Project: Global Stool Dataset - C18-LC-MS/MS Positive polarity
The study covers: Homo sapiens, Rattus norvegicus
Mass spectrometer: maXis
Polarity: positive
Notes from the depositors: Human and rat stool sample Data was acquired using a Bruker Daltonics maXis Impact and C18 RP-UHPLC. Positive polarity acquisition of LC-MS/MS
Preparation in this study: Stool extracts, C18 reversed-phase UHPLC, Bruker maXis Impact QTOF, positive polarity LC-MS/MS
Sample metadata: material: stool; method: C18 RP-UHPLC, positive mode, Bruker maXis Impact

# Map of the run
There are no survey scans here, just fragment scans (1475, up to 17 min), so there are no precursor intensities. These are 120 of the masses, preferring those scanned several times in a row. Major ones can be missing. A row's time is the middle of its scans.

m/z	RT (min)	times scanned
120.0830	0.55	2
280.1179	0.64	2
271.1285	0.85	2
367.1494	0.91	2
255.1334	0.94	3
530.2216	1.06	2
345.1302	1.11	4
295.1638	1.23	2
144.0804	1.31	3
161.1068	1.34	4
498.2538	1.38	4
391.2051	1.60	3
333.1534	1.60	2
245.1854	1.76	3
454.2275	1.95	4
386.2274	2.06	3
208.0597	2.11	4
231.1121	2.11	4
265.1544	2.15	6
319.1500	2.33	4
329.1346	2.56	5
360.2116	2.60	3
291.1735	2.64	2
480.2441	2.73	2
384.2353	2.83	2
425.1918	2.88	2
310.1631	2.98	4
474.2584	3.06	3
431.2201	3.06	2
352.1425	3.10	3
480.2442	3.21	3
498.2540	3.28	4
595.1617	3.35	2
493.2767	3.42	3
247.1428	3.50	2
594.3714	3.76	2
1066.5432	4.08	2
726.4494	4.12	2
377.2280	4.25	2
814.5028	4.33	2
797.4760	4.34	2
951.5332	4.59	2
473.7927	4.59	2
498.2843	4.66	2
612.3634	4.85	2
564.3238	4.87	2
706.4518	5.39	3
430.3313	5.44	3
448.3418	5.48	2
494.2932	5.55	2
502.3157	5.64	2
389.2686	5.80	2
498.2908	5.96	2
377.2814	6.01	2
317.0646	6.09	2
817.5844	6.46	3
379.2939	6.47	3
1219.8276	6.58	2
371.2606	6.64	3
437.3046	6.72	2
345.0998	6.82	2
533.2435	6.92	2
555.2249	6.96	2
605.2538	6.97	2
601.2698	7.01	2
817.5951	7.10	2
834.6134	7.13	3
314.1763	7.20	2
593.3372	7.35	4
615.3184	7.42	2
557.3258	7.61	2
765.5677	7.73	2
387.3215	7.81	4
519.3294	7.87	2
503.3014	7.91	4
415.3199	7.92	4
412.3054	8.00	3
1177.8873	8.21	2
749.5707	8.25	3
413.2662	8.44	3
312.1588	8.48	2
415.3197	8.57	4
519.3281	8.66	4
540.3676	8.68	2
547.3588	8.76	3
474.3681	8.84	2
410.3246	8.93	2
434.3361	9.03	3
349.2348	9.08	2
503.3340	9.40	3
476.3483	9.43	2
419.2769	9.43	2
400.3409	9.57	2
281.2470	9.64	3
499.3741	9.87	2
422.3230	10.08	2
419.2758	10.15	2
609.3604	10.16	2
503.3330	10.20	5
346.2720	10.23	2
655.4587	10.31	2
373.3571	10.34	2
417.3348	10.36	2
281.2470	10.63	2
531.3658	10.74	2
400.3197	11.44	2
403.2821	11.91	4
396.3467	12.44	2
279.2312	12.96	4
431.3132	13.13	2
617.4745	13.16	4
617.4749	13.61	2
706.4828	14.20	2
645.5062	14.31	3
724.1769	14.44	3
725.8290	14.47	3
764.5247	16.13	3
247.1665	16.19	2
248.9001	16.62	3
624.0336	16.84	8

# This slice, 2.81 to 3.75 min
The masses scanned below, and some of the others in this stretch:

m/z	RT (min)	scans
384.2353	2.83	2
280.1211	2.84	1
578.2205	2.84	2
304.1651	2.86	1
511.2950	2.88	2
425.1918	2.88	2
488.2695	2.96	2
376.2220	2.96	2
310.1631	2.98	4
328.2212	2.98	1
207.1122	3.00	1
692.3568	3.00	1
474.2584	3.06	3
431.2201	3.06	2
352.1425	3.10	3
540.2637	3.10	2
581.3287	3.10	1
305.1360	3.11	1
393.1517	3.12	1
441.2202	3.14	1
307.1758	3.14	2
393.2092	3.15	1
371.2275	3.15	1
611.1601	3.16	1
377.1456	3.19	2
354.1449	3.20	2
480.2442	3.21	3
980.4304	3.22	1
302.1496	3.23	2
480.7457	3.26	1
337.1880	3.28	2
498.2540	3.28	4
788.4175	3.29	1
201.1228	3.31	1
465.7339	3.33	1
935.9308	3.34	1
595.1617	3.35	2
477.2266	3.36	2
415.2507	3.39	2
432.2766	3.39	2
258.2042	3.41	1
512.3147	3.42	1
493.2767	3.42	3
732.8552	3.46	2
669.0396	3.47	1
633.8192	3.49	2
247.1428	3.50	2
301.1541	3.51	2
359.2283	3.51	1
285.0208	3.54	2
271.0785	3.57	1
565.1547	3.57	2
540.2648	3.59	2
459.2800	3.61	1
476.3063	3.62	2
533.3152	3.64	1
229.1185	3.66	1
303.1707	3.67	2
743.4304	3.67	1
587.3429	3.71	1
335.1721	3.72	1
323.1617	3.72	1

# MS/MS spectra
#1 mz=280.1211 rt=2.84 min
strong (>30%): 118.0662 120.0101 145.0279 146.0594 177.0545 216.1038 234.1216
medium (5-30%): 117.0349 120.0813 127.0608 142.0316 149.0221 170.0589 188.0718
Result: Losses from the precursor: CH2O2 + H2O to 216.1038, C6H10O5 to 118.0662. Ranked ion formulas (unconfirmed): C11H22NO5S+, score 0.27.

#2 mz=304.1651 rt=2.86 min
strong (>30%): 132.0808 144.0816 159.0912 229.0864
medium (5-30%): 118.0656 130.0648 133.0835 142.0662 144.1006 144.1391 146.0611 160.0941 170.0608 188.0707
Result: [M+H]+ of C16H21N3O3; a weak lead is tryptophylvaline, CC(C)C(NC(=O)C(N)Cc1c[nH]c2ccccc12)C(=O)O or something close to it. Class: Carboxylic acids and derivatives.
Peak assignments: 118.0656 = C8H8N+ (loss of C8H14N2O3); 130.0648 = C9H8N+ (loss of C7H14N2O3); 132.0808 = C9H10N+ (loss of C7H12N2O3); 142.0662 = C10H8N+ (loss of C6H14N2O3); 144.0816 = C10H10N+ (loss of C6H12N2O3); 144.1006 = C7H14NO2+ (loss of C9H8N2O); 144.1391 = C8H18NO+ (loss of C8H4N2O2); 146.0611 = C9H8NO+ (loss of C7H14N2O2); 159.0912 = C10H11N2+ (loss of C6H11NO3); 170.0608 = C11H8NO+ (loss of C5H14N2O2); 188.0707 = C11H10NO2+ (loss of C5H12N2O); 229.0864 = C14H13O3+ (loss of C2H9N3)

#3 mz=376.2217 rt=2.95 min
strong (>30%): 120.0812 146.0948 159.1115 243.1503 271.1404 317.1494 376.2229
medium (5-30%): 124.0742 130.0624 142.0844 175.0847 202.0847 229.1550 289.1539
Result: Losses from the precursor: C3H9N to 317.1494.

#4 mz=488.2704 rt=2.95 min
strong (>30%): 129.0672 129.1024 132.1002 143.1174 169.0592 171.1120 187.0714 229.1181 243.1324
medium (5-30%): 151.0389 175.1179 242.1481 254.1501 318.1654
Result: C21H38N5O8+; most likely C21H37N5O8 as [M+H]+. No structure assigned. This scan alone may not settle the call.
Peak assignments: 129.0672 = C5H9N2O2+; 129.1024 = C6H13N2O+; 143.1174 = C7H15N2O+; 151.0389 = C8H7O3+; 171.1120 = C8H15N2O2+; 175.1179 = C6H15N4O2+; 187.0714 = C7H11N2O4+; 229.1181 = C10H17N2O4+; 243.1324 = C11H19N2O4+; 254.1501 = C12H20N3O3+; 318.1654 = C13H24N3O6+ (loss of C8H14N2O2)

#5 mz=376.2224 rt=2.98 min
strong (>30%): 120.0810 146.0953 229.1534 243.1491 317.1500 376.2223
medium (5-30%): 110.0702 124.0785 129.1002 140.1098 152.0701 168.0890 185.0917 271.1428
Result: Losses from the precursor: C3H9N to 317.1500. Ranked ion formulas (unconfirmed): C20H30N3O4+, score 0.09.

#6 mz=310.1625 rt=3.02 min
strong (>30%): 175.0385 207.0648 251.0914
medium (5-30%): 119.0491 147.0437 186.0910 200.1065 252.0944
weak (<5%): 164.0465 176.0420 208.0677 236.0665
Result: The ion is C16H24NO5+. This scan alone may not settle the call.
Peak assignments: 119.0491 = C8H7O+ (loss of C8H17NO4); 147.0437 = C9H7O2+ (loss of C7H17NO3); 200.1065 = C13H14NO+; 207.0648 = C11H11O4+ (loss of C5H13NO); 251.0914 = C13H15O5+ (loss of C3H9N)

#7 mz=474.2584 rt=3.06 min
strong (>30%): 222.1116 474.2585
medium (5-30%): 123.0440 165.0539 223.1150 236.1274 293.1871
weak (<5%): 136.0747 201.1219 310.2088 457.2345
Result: Likely Di-dihydrocaffeoyl spermidine, O=C(CCc1ccc(O)c(O)c1)NCCCCNCCCNC(=O)CCc1ccc(O)c(O)c1 (C25H35N3O6, [M+H]+). Class: Phenols.
Peak assignments: 123.0440 = C7H7O2+ from *Cc1ccc(O)c(O)c1; 165.0539 = C9H9O3+ from *C(=O)CCc1ccc(O)c(O)c1; 222.1116 = C12H16NO3+ from *CCCNC(=O)CCc1ccc(O)c(O)c1; 236.1274 = C13H18NO3+ from *CCCCNC(=O)CCc1ccc(O)c(O)c1; 474.2585 = precursor
Possible structures for C25H35N3O6 [M+H]+ (probability): 78% Di-dihydrocaffeoyl spermidine, O=C(CCc1ccc(O)c(O)c1)NCCCCNCCCNC(=O)CCc1ccc(O)c(O)c1; 6% NCCCCN(CCCNC(=O)CCc1ccc(O)c(O)c1)C(=O)CCc1ccc(O)c(O)c1; 3% NCCCNCCCCN(C(=O)CCc1ccc(O)c(O)c1)C(=O)CCc1ccc(O)c(O)c1; 3% NCCCN(CCCCNC(=O)CCc1ccc(O)c(O)c1)C(=O)CCc1ccc(O)c(O)c1; 10% none of these

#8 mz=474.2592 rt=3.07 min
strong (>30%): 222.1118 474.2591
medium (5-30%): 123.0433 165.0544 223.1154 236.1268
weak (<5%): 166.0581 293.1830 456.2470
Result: Likely Di-dihydrocaffeoyl spermidine, O=C(CCc1ccc(O)c(O)c1)NCCCCNCCCNC(=O)CCc1ccc(O)c(O)c1 (C25H35N3O6, [M+H]+). Class: Phenols.
Peak assignments: 123.0433 = C7H7O2+ from *Cc1ccc(O)c(O)c1; 165.0544 = C9H9O3+ from *C(=O)CCc1ccc(O)c(O)c1; 222.1118 = C12H16NO3+ from *CCCNC(=O)CCc1ccc(O)c(O)c1; 236.1268 = C13H18NO3+ from *CCCCNC(=O)CCc1ccc(O)c(O)c1; 474.2591 = precursor
Possible structures for C25H35N3O6 [M+H]+ (probability): 80% Di-dihydrocaffeoyl spermidine, O=C(CCc1ccc(O)c(O)c1)NCCCCNCCCNC(=O)CCc1ccc(O)c(O)c1; 6% NCCCCN(CCCNC(=O)CCc1ccc(O)c(O)c1)C(=O)CCc1ccc(O)c(O)c1; 3% NCCCNCCCCN(C(=O)CCc1ccc(O)c(O)c1)C(=O)CCc1ccc(O)c(O)c1; 3% NCCCN(CCCCNC(=O)CCc1ccc(O)c(O)c1)C(=O)CCc1ccc(O)c(O)c1; 8% none of these

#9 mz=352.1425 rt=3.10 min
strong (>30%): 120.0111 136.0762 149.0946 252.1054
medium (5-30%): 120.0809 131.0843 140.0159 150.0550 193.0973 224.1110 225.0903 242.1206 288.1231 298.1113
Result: C14H26NO7S+; most likely C14H25NO7S as [M+H]+. No structure assigned.
Peak assignments: 120.0111 = C3H6NO2S+; 120.0809 = C8H10N+; 131.0843 = C10H11+; 136.0762 = C8H10NO+; 140.0159 = C6H6NOS+; 149.0946 = C10H13O+; 150.0550 = C8H8NO2+; 288.1231 = C13H22NO4S+ (loss of CH2O2 + H2O); 298.1113 = C14H20NO4S+ (loss of 3 H2O)

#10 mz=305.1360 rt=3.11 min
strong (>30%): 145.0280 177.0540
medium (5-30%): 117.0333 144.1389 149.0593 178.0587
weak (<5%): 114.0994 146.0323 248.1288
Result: Unassigned.

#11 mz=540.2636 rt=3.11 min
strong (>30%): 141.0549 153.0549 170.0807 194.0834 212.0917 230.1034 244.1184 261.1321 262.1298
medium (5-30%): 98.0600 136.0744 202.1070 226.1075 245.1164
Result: Ranked ion formulas (unconfirmed): C27H42NO8S+, score 0.22.

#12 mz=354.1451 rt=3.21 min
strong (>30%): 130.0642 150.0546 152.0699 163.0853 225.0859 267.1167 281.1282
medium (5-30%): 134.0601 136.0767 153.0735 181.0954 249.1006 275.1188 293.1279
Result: C19H20N3O4+; most likely C19H19N3O4 as [M+H]+. No structure assigned.
Peak assignments: 130.0642 = C9H8N+; 134.0601 = C8H8NO+; 136.0767 = C8H10NO+; 150.0546 = C8H8NO2+; 152.0699 = C8H10NO2+; 163.0853 = C9H11N2O+ (loss of C10H9NO3); 181.0954 = C9H13N2O2+ (loss of C10H7NO2); 225.0859 = C10H13N2O4+ (loss of C9H7N); 249.1006 = C16H13N2O+ (loss of C3H7NO3); 275.1188 = C18H15N2O+ (loss of CH5NO3); 281.1282 = C17H17N2O2+ (loss of C2H3NO2); 293.1279 = C18H17N2O2+ (loss of CH3NO2)
Possible structures for C19H19N3O4 [M+H]+ (probability): 46% Cc1ncc(CO)c(C2NC(C(=O)O)Cc3c2[nH]c2ccccc32)c1O; 9% Cc1ncc(CO)c(C=NC(Cc2c[nH]c3ccccc23)C(=O)O)c1O; 3% O=C(O)C1=CC(=CC=NC(Cc2c[nH]c3ccccc23)C(=O)O)CCN1; 42% none of these

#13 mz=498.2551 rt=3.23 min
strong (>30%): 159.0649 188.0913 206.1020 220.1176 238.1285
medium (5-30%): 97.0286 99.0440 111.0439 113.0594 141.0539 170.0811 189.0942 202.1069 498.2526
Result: Ranked ion formulas (unconfirmed): C21H40NO12+, score 0.61; C25H40NO7S+, score 0.21. If right, neutral C21H39NO12, [M+H]+. Under C21H40NO12+: peaks explained: 238.1285 C9H20NO6+, 220.1176 C9H18NO5+, 206.1020 C8H16NO5+, 202.1069 C9H16NO4+, 188.0913 C8H14NO4+, 170.0811 C8H12NO3+, 159.0649 C7H11O4+, 141.0539 C7H9O3+, 113.0594 C6H9O2+, 111.0439 C6H7O2+, 99.0440 C5H7O2+, 97.0286 C5H5O2+.

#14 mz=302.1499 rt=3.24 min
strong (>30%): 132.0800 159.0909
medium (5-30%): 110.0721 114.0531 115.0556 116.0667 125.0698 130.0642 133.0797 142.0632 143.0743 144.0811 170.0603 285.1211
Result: Likely trp-pro, NC(Cc1c[nH]c2ccccc12)C(=O)N1CCCC1C(=O)O or a close isomer (C16H19N3O3, [M+H]+). Class: Carboxylic acids and derivatives.
Peak assignments: 110.0721 = C5H8N3+ (loss of C11H12O3); 114.0531 = C5H8NO2+ (loss of C11H12N2O); 115.0556 = C9H7+ (loss of C7H13N3O3); 125.0698 = C6H9N2O+ (loss of C10H11NO2); 130.0642 = C9H8N+ (loss of C7H12N2O3); 132.0800 = C9H10N+ (loss of C7H10N2O3); 142.0632 = C10H8N+ (loss of C6H12N2O3); 144.0811 = C10H10N+ (loss of C6H10N2O3); 159.0909 = C10H11N2+ (loss of C6H9NO3); 170.0603 = C11H8NO+ (loss of C5H12N2O2); 285.1211 = C16H17N2O3+ (loss of NH3)

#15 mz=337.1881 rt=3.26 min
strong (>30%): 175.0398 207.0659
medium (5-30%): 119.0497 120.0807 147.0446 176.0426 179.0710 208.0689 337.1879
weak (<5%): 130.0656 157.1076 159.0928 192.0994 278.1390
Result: [M+H]+ of C16H24N4O4; best candidate, uncertain: Sinapoylagmatine, COc1cc(C=CC(=O)NCCCCN=C(N)N)cc(OC)c1O. Class: Cinnamic acids and derivatives.
Peak assignments: 119.0497 = C8H7O+; 120.0807 = C8H10N+; 147.0446 = C9H7O2+ (loss of C7H18N4O2); 159.0928 = C10H11N2+ (loss of C6H14N2O4); 175.0398 = C10H7O3+ (loss of C6H18N4O); 179.0710 = C10H11O3+ (loss of C6H14N4O); 207.0659 = C11H11O4+ (loss of C5H14N4); 278.1390 = C15H20NO4+ (loss of CH5N3); 337.1879 = precursor
Possible structures for C16H24N4O4 [M+H]+ (probability): 64% Sinapoylagmatine, COc1cc(C=CC(=O)NCCCCN=C(N)N)cc(OC)c1O; 36% none of these

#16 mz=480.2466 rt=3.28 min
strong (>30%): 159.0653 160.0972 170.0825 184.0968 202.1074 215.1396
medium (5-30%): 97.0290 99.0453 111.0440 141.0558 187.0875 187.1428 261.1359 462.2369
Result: Losses from the precursor: H2O to 462.2369.

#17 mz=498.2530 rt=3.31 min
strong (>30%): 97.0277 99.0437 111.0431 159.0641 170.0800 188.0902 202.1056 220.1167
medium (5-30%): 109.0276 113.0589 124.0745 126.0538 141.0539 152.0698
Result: Ranked ion formulas (unconfirmed): C21H40NO12+, score 0.42; C25H40NO7S+, score 0.32; C28H36NO7+, score 0.23.

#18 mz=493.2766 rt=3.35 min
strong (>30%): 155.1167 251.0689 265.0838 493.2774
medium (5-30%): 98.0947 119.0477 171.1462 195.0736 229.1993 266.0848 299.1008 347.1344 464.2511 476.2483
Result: Losses from the precursor: NH3 to 476.2483. By mass alone: 98.0947 C6H12N+.

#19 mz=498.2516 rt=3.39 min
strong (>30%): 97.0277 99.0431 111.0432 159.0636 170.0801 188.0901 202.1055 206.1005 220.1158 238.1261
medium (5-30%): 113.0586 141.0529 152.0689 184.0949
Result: Ranked ion formulas (unconfirmed): C21H40NO12+, score 0.63; C28H36NO7+, score 0.34. If right, neutral C21H39NO12, [M+H]+. Under C21H40NO12+: peaks explained: 238.1261 C9H20NO6+, 220.1158 C9H18NO5+, 206.1005 C8H16NO5+, 202.1055 C9H16NO4+, 188.0901 C8H14NO4+, 184.0949 C9H14NO3+, 170.0801 C8H12NO3+, 159.0636 C7H11O4+, 152.0689 C8H10NO2+, 141.0529 C7H9O3+, 113.0586 C6H9O2+, 111.0432 C6H7O2+, 99.0431 C5H7O2+, 97.0277 C5H5O2+.

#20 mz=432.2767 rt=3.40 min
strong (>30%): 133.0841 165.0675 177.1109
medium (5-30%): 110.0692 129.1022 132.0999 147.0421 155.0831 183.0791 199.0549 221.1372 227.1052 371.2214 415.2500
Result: [M+NH4]+ of C18H38O10; a weak lead is Nonaethylene glycol, OCCOCCOCCOCCOCCOCCOCCOCCOCCO or something close to it. This scan alone may not settle the call.
Peak assignments: 133.0841 = C6H13O3+; 147.0421 = C9H7O2+; 177.1109 = C8H17O4+; 183.0791 = C13H11O+; 221.1372 = C10H21O5+; 227.1052 = C15H15O2+; 415.2500 = C18H39O10+ (loss of NH3)
Possible structures for C18H38O10 [M+NH4]+ (probability): 43% Nonaethylene glycol, OCCOCCOCCOCCOCCOCCOCCOCCOCCO; 57% none of these

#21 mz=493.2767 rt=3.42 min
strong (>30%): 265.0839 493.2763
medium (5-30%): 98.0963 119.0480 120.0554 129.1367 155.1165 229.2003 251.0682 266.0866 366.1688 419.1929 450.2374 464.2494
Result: [M+H]+ of C28H36N4O4; a weak lead is O=C1C2c3cc(ccc3OC2c2ccc(O)cc2)C2CC(O)=NCCCN1CCCCNCCCN2 or something close to it.
Peak assignments: 98.0963 = C6H12N+; 119.0480 = C8H7O+; 120.0554 = C6H6N3+; 129.1367 = C7H17N2+; 155.1165 = C8H15N2O+; 229.2003 = C11H25N4O+; 251.0682 = C16H11O3+; 265.0839 = C17H13O3+; 366.1688 = C22H24NO4+ (loss of C6H13N3); 419.1929 = C25H27N2O4+ (loss of C3H10N2); 450.2374 = C26H32N3O4+ (loss of C2H5N); 464.2494 = C27H34N3O4+ (loss of CH3N); 493.2763 = precursor
Possible structures for C28H36N4O4 [M+H]+ (probability): 35% O=C1C2c3cc(ccc3OC2c2ccc(O)cc2)C2CC(O)=NCCCN1CCCCNCCCN2; 12% O=C1CC2NCCCNCCCCN(CCCN1)C(=O)C=Cc1ccc(O)c(c1)Oc1ccc2cc1; 11% O=C1CC2NCCCNCCCCN(CCCN1)C(=O)C1c3c(cccc32)OC1c1ccc(O)cc1; 6% O=C1CC2NCCCCNCCCN(CCCN1)C(=O)C1c3cc2ccc3OC1c1ccc(O)cc1; 36% none of these

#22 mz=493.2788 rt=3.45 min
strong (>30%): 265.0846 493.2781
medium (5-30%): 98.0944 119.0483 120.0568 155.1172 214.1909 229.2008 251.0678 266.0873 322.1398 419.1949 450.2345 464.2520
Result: C28H37N4O4+; most likely C28H36N4O4 as [M+H]+. No structure assigned.
Peak assignments: 98.0944 = C6H12N+; 119.0483 = C8H7O+; 155.1172 = C8H15N2O+; 214.1909 = C11H24N3O+; 229.2008 = C11H25N4O+; 251.0678 = C16H11O3+; 265.0846 = C17H13O3+; 322.1398 = C20H20NO3+ (loss of C8H17N3O); 419.1949 = C25H27N2O4+ (loss of C3H10N2); 450.2345 = C26H32N3O4+ (loss of C2H5N); 464.2520 = C27H34N3O4+ (loss of CH3N); 493.2781 = precursor
Possible structures for C28H36N4O4 [M+H]+ (probability): 27% O=C1C2c3cc(ccc3OC2c2ccc(O)cc2)C2CC(O)=NCCCN1CCCCNCCCN2; 15% O=C1CC2NCCCNCCCCN(CCCN1)C(=O)C=Cc1ccc(O)c(c1)Oc1ccc2cc1; 14% O=C1CC2NCCCNCCCCN(CCCN1)C(=O)C1c3c(cccc32)OC1c1ccc(O)cc1; 44% none of these

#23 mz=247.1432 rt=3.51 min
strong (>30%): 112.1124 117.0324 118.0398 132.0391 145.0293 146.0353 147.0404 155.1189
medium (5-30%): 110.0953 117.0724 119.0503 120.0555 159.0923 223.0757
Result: By mass alone: 112.1124 C7H14N+. Ranked ion formulas (unconfirmed): C14H19N2O2+, score 0.32.

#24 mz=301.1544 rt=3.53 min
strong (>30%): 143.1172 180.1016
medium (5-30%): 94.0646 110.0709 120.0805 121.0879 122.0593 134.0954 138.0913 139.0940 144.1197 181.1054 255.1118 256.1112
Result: C17H21N2O3+; most likely C17H20N2O3 as [M+H]+. No structure assigned. This scan alone may not settle the call.
Peak assignments: 94.0646 = C6H8N+; 120.0805 = C8H10N+ (loss of C9H11NO3); 122.0593 = C7H8NO+ (loss of C10H13NO2); 134.0954 = C9H12N+ (loss of C8H9NO3); 138.0913 = C8H12NO+ (loss of C9H9NO2); 143.1172 = C7H15N2O+ (loss of C10H6O2); 180.1016 = C10H14NO2+ (loss of C7H7NO); 255.1118 = C15H15N2O2+ (loss of C2H6O)

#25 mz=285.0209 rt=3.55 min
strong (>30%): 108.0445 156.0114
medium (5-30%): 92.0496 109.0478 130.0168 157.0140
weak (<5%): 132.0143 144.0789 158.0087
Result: Likely Sulfachloropyridazine, Nc1ccc(S(=O)(=O)Nc2ccc(Cl)nn2)cc1 (C10H9ClN4O2S, [M+H]+). Class: Benzene and substituted derivatives.
Peak assignments: 92.0496 = C6H6N+ from *c1ccc(N)cc1; 108.0445 = C6H6NO+ (loss of C4H4ClN3OS); 130.0168 = C4H5ClN3+ from *Nc1ccc(Cl)nn1; 156.0114 = C6H6NO2S+ from *S(=O)(=O)c1ccc(N)cc1
Possible structures for C10H9ClN4O2S [M+H]+ (probability): 89% Sulfachloropyridazine, Nc1ccc(S(=O)(=O)Nc2ccc(Cl)nn2)cc1; 4% Sulfaclozine, Nc1ccc(S(=O)(=O)Nc2cncc(Cl)n2)cc1; 7% none of these

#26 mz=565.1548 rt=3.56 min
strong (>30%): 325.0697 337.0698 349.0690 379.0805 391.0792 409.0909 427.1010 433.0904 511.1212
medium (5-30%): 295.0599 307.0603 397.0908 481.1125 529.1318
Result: The ion is C26H29O14+. Class: Flavonoids.
Peak assignments: 295.0599 = C17H11O5+; 307.0603 = C18H11O5+; 325.0697 = C18H13O6+; 337.0698 = C19H13O6+; 397.0908 = C21H17O8+ (loss of C5H12O6); 427.1010 = C22H19O9+ (loss of C4H10O5); 433.0904 = C24H17O8+; 481.1125 = C25H21O10+; 511.1212 = C26H23O11+ (loss of 3 H2O); 529.1318 = C26H25O12+ (loss of 2 H2O)

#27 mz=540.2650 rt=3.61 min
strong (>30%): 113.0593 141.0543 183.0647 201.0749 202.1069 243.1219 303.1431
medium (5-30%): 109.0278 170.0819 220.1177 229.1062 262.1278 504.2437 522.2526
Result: Tentative composition C23H42NO13+.
Peak assignments: 109.0278 = C6H5O2+; 113.0593 = C6H9O2+; 141.0543 = C7H9O3+; 170.0819 = C8H12NO3+; 183.0647 = C9H11O4+; 201.0749 = C9H13O5+; 202.1069 = C9H16NO4+; 220.1177 = C9H18NO5+; 229.1062 = C11H17O5+; 243.1219 = C12H19O5+; 262.1278 = C11H20NO6+; 303.1431 = C14H23O7+; 504.2437 = C23H38NO11+ (loss of 2 H2O); 522.2526 = C23H40NO12+ (loss of H2O)

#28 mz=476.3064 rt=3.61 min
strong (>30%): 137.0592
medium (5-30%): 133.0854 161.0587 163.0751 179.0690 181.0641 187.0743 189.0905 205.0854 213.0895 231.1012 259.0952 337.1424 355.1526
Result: Likely decaethylene glycol, OCCOCCOCCOCCOCCOCCOCCOCCOCCOCCO (C20H42O11, [M+NH4]+). This scan alone may not settle the call.
Peak assignments: 133.0854 = C6H13O3+ from *CCOCCOCCO; 137.0592 = C8H9O2+; 161.0587 = C10H9O2+; 163.0751 = C10H11O2+; 179.0690 = C10H11O3+; 181.0641 = C13H9O+; 187.0743 = C12H11O2+; 189.0905 = C12H13O2+; 205.0854 = C12H13O3+; 213.0895 = C14H13O2+; 231.1012 = C14H15O3+
Possible structures for C20H42O11 [M+NH4]+ (probability): 81% decaethylene glycol, OCCOCCOCCOCCOCCOCCOCCOCCOCCOCCO; 19% none of these

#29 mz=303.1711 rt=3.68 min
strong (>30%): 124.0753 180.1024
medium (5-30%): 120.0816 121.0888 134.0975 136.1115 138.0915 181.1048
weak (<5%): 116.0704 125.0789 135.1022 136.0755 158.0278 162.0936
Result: Tentative composition C17H23N2O3+.
Peak assignments: 116.0704 = C5H10NO2+ (loss of C12H13NO); 120.0816 = C8H10N+ (loss of C9H13NO3); 124.0753 = C7H10NO+ (loss of C10H13NO2); 134.0975 = C9H12N+ (loss of C8H11NO3); 136.1115 = C9H14N+ (loss of C8H9NO3); 138.0915 = C8H12NO+ (loss of C9H11NO2); 180.1024 = C10H14NO2+ (loss of C7H9NO)

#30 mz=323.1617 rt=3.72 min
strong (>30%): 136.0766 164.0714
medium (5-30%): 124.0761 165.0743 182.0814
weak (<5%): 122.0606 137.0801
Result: Tentative composition C16H23N2O5+.
Peak assignments: 124.0761 = C7H10NO+ (loss of C9H13NO4); 136.0766 = C8H10NO+ (loss of C8H13NO4); 164.0714 = C9H10NO2+ (loss of C7H13NO3); 182.0814 = C9H12NO3+ (loss of C7H11NO2)

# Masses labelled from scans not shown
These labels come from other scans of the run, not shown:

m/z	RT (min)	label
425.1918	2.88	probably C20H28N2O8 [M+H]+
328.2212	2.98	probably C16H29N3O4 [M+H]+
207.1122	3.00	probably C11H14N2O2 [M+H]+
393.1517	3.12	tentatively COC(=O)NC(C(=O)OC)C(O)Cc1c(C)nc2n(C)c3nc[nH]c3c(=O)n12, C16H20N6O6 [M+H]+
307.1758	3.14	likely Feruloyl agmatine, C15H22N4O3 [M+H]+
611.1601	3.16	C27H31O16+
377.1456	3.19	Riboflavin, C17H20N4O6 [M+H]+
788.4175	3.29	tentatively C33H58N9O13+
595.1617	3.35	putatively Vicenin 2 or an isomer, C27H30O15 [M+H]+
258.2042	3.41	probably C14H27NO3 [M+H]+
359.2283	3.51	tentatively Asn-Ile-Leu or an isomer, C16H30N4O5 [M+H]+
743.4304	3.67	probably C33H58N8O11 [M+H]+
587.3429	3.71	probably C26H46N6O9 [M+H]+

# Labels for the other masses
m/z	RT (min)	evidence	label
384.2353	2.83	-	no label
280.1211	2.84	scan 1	no label
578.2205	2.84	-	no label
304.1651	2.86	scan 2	tentatively tryptophylvaline or an isomer, C16H21N3O3 [M+H]+
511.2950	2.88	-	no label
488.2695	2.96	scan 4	probably C21H37N5O8 [M+H]+
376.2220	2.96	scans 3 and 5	no label
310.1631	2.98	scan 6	probably C16H24NO5+
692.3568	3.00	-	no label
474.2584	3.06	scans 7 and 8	likely Di-dihydrocaffeoyl spermidine, C25H35N3O6 [M+H]+
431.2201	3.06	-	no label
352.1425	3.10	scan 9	probably C14H25NO7S [M+H]+
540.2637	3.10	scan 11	no label
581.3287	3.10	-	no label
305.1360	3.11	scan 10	no label
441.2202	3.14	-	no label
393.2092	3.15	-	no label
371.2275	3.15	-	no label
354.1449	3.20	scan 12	probably C19H19N3O4 [M+H]+
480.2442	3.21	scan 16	no label
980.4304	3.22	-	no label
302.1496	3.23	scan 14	likely trp-pro or an isomer, C16H19N3O3 [M+H]+
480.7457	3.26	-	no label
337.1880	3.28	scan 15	tentatively Sinapoylagmatine, C16H24N4O4 [M+H]+
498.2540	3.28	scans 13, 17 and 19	no label
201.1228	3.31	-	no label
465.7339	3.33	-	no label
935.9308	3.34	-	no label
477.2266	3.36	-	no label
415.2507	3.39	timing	probably [M+H]+ of the molecule that gives 432.2766 (tentatively Nonaethylene glycol or an isomer), usually a lab contaminant
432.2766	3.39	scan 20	tentatively Nonaethylene glycol or an isomer, C18H38O10 [M+NH4]+, usually a lab contaminant
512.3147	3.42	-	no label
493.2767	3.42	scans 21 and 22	tentatively O=C1C2c3cc(ccc3OC2c2ccc(O)cc2)C2CC(O)=NCCCN1CCCCNCCCN2 or an isomer, C28H36N4O4 [M+H]+
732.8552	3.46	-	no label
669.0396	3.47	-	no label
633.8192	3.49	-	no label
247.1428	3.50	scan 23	no label
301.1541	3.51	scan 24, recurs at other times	probably C17H20N2O3 [M+H]+ (perhaps background, or a peak's tail)
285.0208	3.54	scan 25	likely Sulfachloropyridazine, C10H9ClN4O2S [M+H]+, often an added standard
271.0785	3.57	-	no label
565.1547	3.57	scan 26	C26H29O14+
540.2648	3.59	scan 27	tentatively C23H42NO13+
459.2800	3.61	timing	probably [M+H]+ of the molecule that gives 476.3063 (likely decaethylene glycol), usually a lab contaminant
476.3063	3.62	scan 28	likely decaethylene glycol, C20H42O11 [M+NH4]+, usually a lab contaminant
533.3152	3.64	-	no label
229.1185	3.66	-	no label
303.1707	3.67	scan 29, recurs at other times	tentatively C17H23N2O3+ (perhaps background, or a peak's tail)
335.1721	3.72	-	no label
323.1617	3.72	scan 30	tentatively C16H23N2O5+

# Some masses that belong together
- At 3.39 min, 2 masses probably come from one molecule, tentatively Nonaethylene glycol or an isomer (C18H38O10), usually a lab contaminant: 432.2766 [M+NH4]+ and 415.2507 [M+H]+.
- At 3.62 min, 2 masses probably come from one molecule, likely decaethylene glycol (C20H42O11), usually a lab contaminant: 476.3063 [M+NH4]+ and 459.2800 [M+H]+.